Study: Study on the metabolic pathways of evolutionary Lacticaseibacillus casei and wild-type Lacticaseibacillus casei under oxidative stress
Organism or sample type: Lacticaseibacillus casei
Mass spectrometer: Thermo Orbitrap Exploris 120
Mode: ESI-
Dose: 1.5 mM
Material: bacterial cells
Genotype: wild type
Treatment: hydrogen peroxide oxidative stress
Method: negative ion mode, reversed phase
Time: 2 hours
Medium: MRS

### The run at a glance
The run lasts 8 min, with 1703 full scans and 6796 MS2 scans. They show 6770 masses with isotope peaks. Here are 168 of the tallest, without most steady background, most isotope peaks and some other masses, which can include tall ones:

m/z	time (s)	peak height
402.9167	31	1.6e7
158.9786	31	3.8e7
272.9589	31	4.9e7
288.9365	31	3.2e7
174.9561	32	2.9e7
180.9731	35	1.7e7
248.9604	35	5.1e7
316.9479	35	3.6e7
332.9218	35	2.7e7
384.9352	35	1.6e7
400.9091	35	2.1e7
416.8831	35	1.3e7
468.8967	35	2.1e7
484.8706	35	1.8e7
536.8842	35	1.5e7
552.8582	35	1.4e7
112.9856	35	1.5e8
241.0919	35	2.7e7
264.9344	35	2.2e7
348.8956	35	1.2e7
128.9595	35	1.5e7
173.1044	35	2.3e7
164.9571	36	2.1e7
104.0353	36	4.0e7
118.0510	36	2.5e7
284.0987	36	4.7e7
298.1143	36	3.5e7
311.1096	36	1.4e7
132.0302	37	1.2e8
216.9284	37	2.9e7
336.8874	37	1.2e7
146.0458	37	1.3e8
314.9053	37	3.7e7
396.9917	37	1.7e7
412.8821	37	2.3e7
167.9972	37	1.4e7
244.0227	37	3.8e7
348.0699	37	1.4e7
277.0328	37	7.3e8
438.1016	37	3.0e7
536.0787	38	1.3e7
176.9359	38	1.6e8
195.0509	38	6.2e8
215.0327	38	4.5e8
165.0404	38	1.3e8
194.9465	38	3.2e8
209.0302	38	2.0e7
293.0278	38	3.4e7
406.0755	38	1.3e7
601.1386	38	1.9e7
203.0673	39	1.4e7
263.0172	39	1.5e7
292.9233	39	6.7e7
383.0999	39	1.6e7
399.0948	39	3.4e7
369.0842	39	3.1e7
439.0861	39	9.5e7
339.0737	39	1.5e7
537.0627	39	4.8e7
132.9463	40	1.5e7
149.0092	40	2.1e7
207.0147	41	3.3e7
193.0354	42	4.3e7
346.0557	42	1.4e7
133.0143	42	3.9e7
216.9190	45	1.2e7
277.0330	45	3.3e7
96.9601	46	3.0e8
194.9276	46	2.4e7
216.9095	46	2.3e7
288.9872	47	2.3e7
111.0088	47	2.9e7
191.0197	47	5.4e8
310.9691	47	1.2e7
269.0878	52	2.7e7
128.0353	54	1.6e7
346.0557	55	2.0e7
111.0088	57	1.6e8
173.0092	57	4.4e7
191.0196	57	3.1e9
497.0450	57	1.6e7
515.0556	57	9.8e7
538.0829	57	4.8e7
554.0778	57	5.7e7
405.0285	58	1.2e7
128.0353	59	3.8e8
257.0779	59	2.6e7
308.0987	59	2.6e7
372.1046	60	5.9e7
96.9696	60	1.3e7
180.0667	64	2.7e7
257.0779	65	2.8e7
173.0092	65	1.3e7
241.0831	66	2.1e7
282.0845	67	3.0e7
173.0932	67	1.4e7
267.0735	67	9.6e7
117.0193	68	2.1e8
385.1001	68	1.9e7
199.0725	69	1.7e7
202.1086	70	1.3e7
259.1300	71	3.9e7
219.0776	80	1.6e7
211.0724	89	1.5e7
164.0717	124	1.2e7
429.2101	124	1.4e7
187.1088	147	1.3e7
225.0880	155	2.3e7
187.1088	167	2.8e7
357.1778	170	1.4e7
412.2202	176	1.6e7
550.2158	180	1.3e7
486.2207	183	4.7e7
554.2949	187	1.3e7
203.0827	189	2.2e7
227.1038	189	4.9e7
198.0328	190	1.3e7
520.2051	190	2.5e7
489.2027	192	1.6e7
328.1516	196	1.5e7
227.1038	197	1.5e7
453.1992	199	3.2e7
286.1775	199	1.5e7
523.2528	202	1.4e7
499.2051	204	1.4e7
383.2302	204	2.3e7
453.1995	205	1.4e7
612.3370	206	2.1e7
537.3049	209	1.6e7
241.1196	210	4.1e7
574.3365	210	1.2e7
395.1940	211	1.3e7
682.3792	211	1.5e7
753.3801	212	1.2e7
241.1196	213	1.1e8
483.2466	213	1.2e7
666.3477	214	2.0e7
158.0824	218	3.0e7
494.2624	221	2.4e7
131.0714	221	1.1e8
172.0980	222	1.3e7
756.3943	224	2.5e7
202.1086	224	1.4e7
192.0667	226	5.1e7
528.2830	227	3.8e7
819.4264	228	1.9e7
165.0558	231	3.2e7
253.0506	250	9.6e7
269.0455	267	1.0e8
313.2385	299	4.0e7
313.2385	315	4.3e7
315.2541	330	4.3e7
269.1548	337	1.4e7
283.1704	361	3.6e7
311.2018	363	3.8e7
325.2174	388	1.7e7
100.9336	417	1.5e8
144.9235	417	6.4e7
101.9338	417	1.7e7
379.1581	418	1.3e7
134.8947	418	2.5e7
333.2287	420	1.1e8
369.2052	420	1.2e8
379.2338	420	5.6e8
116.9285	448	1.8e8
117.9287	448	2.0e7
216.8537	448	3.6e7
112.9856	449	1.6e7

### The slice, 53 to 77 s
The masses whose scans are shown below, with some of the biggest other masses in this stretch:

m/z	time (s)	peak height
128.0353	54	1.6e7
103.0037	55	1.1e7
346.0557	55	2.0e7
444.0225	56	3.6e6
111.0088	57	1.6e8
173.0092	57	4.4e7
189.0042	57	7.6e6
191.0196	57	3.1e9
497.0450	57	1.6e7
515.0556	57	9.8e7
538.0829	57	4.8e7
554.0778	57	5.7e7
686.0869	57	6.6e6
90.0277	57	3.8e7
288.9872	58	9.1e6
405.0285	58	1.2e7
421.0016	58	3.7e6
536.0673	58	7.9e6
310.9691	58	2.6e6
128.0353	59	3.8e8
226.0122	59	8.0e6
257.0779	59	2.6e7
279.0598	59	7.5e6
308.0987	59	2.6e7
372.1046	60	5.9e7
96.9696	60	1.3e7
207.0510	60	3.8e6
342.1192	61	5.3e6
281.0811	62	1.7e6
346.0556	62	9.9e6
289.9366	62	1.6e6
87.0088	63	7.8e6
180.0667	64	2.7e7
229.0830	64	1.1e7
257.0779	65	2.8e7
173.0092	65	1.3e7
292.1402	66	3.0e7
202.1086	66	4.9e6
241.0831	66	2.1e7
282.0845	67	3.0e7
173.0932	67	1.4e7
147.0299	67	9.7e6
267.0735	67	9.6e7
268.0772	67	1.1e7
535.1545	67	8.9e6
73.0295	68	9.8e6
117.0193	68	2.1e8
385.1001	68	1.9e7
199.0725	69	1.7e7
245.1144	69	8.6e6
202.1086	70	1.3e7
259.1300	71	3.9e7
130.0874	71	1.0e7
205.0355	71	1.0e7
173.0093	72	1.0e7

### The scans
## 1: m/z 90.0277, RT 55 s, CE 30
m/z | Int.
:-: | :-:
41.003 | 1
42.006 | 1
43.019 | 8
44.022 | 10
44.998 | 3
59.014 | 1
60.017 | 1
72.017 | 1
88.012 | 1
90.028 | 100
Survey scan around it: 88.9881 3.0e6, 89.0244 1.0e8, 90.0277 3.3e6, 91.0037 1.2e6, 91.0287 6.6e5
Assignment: Ion formula C3H5O3-; adduct and structure open. What was isolated is the M+1 isotope of that ion.

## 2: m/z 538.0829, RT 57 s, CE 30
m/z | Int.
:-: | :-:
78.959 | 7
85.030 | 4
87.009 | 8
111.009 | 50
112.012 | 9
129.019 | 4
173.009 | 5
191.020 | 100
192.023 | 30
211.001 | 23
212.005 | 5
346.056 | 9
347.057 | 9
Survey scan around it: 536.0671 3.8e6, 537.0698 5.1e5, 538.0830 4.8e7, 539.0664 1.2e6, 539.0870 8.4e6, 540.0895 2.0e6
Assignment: Likely formula C16H22N5O14P ([M-H]-, ion C16H21N5O14P-). Estimated probability 0.86. Class: Purine nucleotides.
Candidates for C16H22N5O14P [M-H]-, with the chance of each: Nc1ncnc2c1ncn2C1OC(COP(=O)(O)OC(=O)C(O)C(O)C(O)C(O)C(=O)O)C(O)C1O (in silico): 0.06 | Nc1ncnc2c1ncn2C1OC(COP(=O)(O)OC(C(=O)O)C(O)C(O)C(O)C(=O)O)C(O)C1O (in silico): 0.06 | other: 0.88
Assigned peaks: 346.056: C10H13N5O7P- | 211.001: C5H8O7P- | 191.020: C6H7O7- | 173.009: C6H5O6- | 111.009: C5H3O3- | 87.009: C3H3O3- | 78.959: O3P-

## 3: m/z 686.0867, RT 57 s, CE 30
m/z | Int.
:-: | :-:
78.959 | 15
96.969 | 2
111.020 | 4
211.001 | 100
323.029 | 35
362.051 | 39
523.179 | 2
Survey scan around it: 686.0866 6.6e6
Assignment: No confident formula. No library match.

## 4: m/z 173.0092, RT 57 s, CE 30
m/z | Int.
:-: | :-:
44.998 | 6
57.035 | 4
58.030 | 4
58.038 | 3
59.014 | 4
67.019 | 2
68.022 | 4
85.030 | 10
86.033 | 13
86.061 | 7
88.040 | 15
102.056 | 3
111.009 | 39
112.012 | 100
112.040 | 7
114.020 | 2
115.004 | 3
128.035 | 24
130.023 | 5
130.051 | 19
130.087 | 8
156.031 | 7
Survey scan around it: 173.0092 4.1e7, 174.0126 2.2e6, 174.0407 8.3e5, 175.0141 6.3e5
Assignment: Likely formula C6H6O6 ([M-H]-, ion C6H5O6-). Much of the strong signal is not assigned to this ion.

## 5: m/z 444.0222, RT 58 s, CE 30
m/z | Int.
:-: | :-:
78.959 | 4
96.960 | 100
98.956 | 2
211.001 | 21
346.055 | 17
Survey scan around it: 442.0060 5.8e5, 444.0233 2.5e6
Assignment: Likely inorganic or metal-containing ion. Estimated probability 0.80.

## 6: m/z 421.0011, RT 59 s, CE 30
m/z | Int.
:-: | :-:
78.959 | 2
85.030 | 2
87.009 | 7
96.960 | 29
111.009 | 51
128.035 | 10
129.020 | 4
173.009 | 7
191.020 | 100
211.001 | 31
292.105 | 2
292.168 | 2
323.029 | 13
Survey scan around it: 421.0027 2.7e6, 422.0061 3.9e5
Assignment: Low-mass fragments fit 173.009 C6H5O6-, 128.035 C5H6NO3-, 111.009 C5H3O3-, 87.009 C3H3O3-. No confident formula. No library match.

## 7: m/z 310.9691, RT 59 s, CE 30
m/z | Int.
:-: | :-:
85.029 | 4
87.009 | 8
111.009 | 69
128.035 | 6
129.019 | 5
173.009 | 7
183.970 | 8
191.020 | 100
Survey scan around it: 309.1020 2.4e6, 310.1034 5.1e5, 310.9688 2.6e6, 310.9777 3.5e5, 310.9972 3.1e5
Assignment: Ion formula C6H8NaO11S-; adduct and structure open. This ion alone may not settle the call. Much of the strong signal is not assigned to this ion.

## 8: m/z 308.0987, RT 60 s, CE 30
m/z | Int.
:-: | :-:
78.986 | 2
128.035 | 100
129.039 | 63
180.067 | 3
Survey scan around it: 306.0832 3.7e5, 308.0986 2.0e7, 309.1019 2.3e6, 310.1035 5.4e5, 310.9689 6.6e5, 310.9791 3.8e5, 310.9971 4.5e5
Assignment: Best ion formula, uncertain: C11H18NO9-. Estimated probability 0.85.
Assigned peaks: 128.035: C5H6NO3-

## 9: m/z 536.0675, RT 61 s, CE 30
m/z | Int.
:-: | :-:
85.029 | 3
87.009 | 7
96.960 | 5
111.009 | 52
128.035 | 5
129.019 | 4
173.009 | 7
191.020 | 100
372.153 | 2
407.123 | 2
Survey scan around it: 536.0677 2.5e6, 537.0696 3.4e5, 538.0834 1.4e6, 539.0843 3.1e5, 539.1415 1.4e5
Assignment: Likely formula C16H20N5O14P ([M-H]-, ion C16H19N5O14P-). Estimated probability 0.78.
Candidates for C16H20N5O14P [M-H]-, with the chance of each: Nc1nc2c(ncn2C2OC(COP(=O)(O)OC(=O)CC(O)(CC(=O)O)C(=O)O)C(O)C2O)c(=O)[nH]1 (in silico): 0.16 | other: 0.84
Assigned peaks: 191.020: C6H7O7- | 173.009: C6H5O6- | 128.035: C5H6NO3- | 111.009: C5H3O3- | 87.009: C3H3O3-

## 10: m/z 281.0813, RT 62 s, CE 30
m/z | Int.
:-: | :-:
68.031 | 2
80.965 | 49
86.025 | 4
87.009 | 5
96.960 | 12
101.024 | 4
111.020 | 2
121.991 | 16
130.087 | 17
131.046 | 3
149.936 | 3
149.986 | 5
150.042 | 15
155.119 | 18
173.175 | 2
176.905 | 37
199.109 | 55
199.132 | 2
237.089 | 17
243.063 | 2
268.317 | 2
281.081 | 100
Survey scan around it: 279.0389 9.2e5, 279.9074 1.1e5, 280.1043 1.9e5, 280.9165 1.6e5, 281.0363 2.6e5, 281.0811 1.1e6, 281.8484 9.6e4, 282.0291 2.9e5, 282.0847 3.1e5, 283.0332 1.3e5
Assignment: Low-mass fragments fit 155.119 C8H15N2O-, 130.087 C6H12NO2-, 101.024 C4H5O3-, 87.009 C3H3O3-, 86.025 C3H4NO2-. No confident formula. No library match.

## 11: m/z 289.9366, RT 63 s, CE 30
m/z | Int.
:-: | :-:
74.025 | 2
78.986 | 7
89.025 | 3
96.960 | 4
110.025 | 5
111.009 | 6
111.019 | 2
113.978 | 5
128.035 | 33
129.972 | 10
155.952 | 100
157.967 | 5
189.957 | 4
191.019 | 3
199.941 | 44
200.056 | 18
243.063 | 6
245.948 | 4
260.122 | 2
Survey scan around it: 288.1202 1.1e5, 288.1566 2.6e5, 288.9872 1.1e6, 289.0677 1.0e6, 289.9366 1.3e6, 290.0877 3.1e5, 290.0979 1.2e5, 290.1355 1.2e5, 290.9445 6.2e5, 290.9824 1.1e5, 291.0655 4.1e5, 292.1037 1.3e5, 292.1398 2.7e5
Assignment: No confident formula. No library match.

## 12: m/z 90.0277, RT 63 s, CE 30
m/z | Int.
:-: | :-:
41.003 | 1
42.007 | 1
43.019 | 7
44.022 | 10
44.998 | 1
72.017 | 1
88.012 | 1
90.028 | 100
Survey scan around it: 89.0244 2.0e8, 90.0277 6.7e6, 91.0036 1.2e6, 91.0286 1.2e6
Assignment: Ion formula C3H5O3-; adduct and structure open. What was isolated is the M+1 isotope of that ion.

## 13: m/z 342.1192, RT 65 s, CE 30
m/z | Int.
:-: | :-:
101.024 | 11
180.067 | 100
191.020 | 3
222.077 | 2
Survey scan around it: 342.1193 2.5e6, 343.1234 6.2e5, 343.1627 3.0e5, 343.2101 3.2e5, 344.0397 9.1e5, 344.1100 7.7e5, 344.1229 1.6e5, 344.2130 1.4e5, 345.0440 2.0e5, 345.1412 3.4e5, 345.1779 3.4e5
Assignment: Likely formula C15H21NO8 ([M-H]-, ion C15H20NO8-). Estimated probability 0.89.
Candidates for C15H21NO8 [M-H]-, with the chance of each: beta-Glucopyranosyl-O-tyrosine, NC(Cc1ccc(OC2OC(CO)C(O)C(O)C2O)cc1)C(=O)O: 0.06 | NC(Cc1ccc(O)cc1)C(=O)OCC1(O)OC(CO)C(O)C1O: 0.05 | other: 0.89
Assigned peaks: 180.067: C9H10NO3- | 101.024: C4H5O3-

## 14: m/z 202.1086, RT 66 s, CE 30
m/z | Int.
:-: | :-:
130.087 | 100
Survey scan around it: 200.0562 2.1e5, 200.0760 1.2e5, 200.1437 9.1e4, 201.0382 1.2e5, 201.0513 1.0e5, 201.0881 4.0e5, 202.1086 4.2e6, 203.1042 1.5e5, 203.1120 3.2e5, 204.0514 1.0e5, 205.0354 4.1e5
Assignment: Likely formula C9H17NO4 ([M-H]-, ion C9H16NO4-). Estimated probability 0.92. Class: Carboxylic acids and derivatives. This scan alone may not settle the call.
Candidates for C9H17NO4 [M-H]-, with the chance of each: 2-(2-carboxyethylamino)-4-methylpentanoic acid, CC(C)CC(NCCC(=O)O)C(=O)O: 0.09 | 2-(2-carboxyethylamino)-3-methylpentanoic acid, CCC(C)C(NCCC(=O)O)C(=O)O: 0.04 | other: 0.87
Assigned peaks: 130.087: C6H12NO2- loss of C3H4O2

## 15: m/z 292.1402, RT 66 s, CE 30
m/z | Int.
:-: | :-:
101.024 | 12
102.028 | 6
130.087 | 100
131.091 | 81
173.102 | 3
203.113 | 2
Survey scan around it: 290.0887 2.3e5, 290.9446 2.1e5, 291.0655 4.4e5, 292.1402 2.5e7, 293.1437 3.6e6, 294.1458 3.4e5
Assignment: Likely formula C12H23NO7 ([M-H]-, ion C12H22NO7-). Estimated probability 0.88.
Assigned peaks: 130.087: C6H12NO2- | 101.024: C4H5O3-

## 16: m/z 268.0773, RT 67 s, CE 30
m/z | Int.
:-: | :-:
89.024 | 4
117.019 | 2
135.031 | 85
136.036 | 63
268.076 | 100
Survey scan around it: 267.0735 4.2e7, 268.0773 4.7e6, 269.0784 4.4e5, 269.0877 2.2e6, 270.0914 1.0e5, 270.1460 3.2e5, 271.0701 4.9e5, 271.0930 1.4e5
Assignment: Likely formula C10H12N4O5 ([M-H]-, ion C10H11N4O5-). What was isolated is the M+1 isotope of that ion. Estimated probability 0.87.

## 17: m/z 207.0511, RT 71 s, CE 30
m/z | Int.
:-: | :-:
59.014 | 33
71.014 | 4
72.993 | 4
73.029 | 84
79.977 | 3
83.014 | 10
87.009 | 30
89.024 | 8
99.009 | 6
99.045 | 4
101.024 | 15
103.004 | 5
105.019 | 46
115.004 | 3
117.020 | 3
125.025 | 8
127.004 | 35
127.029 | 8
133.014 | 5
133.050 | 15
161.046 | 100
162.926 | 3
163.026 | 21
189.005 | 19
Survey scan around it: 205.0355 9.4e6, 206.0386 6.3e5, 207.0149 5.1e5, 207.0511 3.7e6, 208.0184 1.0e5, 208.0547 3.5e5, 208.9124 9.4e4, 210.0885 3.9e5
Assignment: Ion formula C7H11O7-; adduct and structure open. Estimated probability 1.00.
Assigned peaks: 161.046: C6H9O5- loss of CH2O2 | 133.050: C5H9O4- loss of C2H2O3 | 133.014: C4H5O5- loss of C3H6O2 | 127.004: C5H3O4- | 125.025: C6H5O3- | 105.019: C3H5O4- | 103.004: C3H3O4- | 101.024: C4H5O3- | 99.045: C5H7O2- | 99.009: C4H3O3- | 89.024: C3H5O3- | 87.009: C3H3O3- | 83.014: C4H3O2- | 73.029: C3H5O2- | 72.993: C2HO3- | 71.014: C3H3O2- | 59.014: C2H3O2-

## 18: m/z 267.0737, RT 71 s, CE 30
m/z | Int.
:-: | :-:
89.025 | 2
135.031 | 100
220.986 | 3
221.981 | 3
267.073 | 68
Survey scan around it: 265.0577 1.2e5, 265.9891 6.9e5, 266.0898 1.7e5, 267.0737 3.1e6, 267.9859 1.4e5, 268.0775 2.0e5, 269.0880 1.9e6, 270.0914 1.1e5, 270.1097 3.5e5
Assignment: Ion formula C10H11N4O5-; adduct and structure open. Estimated probability 0.94.
Assigned peaks: 267.073: C10H11N4O5- precursor | 135.031: C5H3N4O-

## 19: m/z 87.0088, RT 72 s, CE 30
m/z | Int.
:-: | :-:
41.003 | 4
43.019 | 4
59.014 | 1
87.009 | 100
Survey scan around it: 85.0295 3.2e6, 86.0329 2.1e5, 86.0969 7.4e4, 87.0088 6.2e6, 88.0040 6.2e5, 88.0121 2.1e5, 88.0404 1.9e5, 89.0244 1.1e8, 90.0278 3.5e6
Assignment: Ion formula C3H3O3-; adduct and structure open. Estimated probability 1.00.
Assigned peaks: 87.009: C3H3O3- precursor | 59.014: C2H3O2- loss of CO | 43.019: C2H3O- loss of CO2 | 41.003: C2HO- loss of CH2O2

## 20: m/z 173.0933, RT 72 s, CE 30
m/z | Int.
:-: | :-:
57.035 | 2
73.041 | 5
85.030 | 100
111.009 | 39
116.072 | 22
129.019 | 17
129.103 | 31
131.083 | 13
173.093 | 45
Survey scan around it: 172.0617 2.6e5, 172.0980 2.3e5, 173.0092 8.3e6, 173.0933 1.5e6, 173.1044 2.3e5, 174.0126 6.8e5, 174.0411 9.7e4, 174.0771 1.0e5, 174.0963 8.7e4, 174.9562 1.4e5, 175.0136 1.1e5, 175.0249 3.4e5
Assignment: Likely formula C7H14N2O3 ([M-H]-, ion C7H13N2O3-). Estimated probability 0.97.
Assigned peaks: 173.093: C7H13N2O3- precursor | 131.083: C5H11N2O2- loss of C2H2O | 129.103: C6H13N2O- loss of CO2 | 116.072: C5H10NO2- loss of C2H3NO | 85.030: C4H5O2- loss of C3H8N2O | 73.041: C2H5N2O-

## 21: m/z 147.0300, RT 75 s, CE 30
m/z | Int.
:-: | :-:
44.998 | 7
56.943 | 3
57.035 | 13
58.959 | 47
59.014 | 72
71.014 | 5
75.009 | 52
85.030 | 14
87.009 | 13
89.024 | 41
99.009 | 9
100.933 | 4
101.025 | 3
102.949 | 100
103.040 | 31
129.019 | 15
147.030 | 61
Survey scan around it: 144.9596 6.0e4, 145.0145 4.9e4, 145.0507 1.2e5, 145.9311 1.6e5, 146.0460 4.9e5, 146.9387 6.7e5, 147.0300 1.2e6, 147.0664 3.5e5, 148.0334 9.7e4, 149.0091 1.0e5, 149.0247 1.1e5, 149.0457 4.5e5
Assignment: Ion formula C5H7O5-; adduct and structure open. Estimated probability 1.00.
Assigned peaks: 147.030: C5H7O5- precursor | 129.019: C5H5O4- loss of H2O | 103.040: C4H7O3- loss of CO2 | 99.009: C4H3O3- loss of CH4O2 | 89.024: C3H5O3- loss of C2H2O2 | 87.009: C3H3O3- loss of C2H4O2 | 85.030: C4H5O2- loss of CH2O3 | 75.009: C2H3O3- loss of C3H4O2 | 71.014: C3H3O2- loss of C2H4O3 | 59.014: C2H3O2- loss of C3H4O3 | 57.035: C3H5O- loss of C2H2O4 | 44.998: CHO2-

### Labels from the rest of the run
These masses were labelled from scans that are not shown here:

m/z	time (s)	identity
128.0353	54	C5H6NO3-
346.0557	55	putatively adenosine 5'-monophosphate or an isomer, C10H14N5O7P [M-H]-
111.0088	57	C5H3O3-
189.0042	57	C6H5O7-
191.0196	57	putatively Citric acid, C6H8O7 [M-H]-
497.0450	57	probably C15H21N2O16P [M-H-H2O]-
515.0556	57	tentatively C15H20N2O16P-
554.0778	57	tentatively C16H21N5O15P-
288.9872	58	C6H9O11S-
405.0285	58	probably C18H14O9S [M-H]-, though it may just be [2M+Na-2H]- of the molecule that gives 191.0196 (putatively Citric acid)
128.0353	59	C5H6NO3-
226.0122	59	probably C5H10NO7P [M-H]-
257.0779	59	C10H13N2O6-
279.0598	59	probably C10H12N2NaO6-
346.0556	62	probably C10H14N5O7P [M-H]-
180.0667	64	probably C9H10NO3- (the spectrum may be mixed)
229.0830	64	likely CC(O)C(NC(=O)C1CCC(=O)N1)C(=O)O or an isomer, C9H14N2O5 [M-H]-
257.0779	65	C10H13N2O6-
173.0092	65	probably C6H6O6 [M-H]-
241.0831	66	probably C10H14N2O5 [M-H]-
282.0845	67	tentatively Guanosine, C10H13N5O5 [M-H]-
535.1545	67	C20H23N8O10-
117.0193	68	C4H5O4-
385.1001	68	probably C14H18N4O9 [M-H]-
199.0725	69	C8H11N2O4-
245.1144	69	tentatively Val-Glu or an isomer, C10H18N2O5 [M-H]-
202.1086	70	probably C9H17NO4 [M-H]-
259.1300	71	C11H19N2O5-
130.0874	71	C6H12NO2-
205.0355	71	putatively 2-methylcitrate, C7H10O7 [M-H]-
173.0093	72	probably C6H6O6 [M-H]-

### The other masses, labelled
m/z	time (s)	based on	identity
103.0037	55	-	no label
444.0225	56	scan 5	probably an inorganic or metal-containing ion
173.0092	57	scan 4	probably C6H6O6 [M-H]- (the spectrum may be mixed)
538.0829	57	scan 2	probably C16H22N5O14P [M-H]-
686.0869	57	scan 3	no label
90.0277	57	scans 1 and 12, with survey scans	probably an isotope peak of 89.0244
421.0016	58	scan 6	no label
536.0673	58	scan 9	probably C16H20N5O14P [M-H]-
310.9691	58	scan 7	probably C6H8NaO11S- (the spectrum may be mixed)
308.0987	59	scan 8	tentatively C11H18NO9-
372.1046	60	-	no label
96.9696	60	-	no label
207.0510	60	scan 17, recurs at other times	C7H11O7- (perhaps background, or a peak's tail)
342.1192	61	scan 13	probably C15H21NO8 [M-H]-
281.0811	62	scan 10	no label
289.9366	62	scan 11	no label
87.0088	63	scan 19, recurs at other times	C3H3O3- (perhaps background, or a peak's tail)
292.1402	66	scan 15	probably C12H23NO7 [M-H]-
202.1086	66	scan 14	probably C9H17NO4 [M-H]-
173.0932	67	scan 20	probably C7H14N2O3 [M-H]-
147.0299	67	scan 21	C5H7O5-
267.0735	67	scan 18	C10H11N4O5-
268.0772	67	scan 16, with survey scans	probably an isotope peak of 267.0735
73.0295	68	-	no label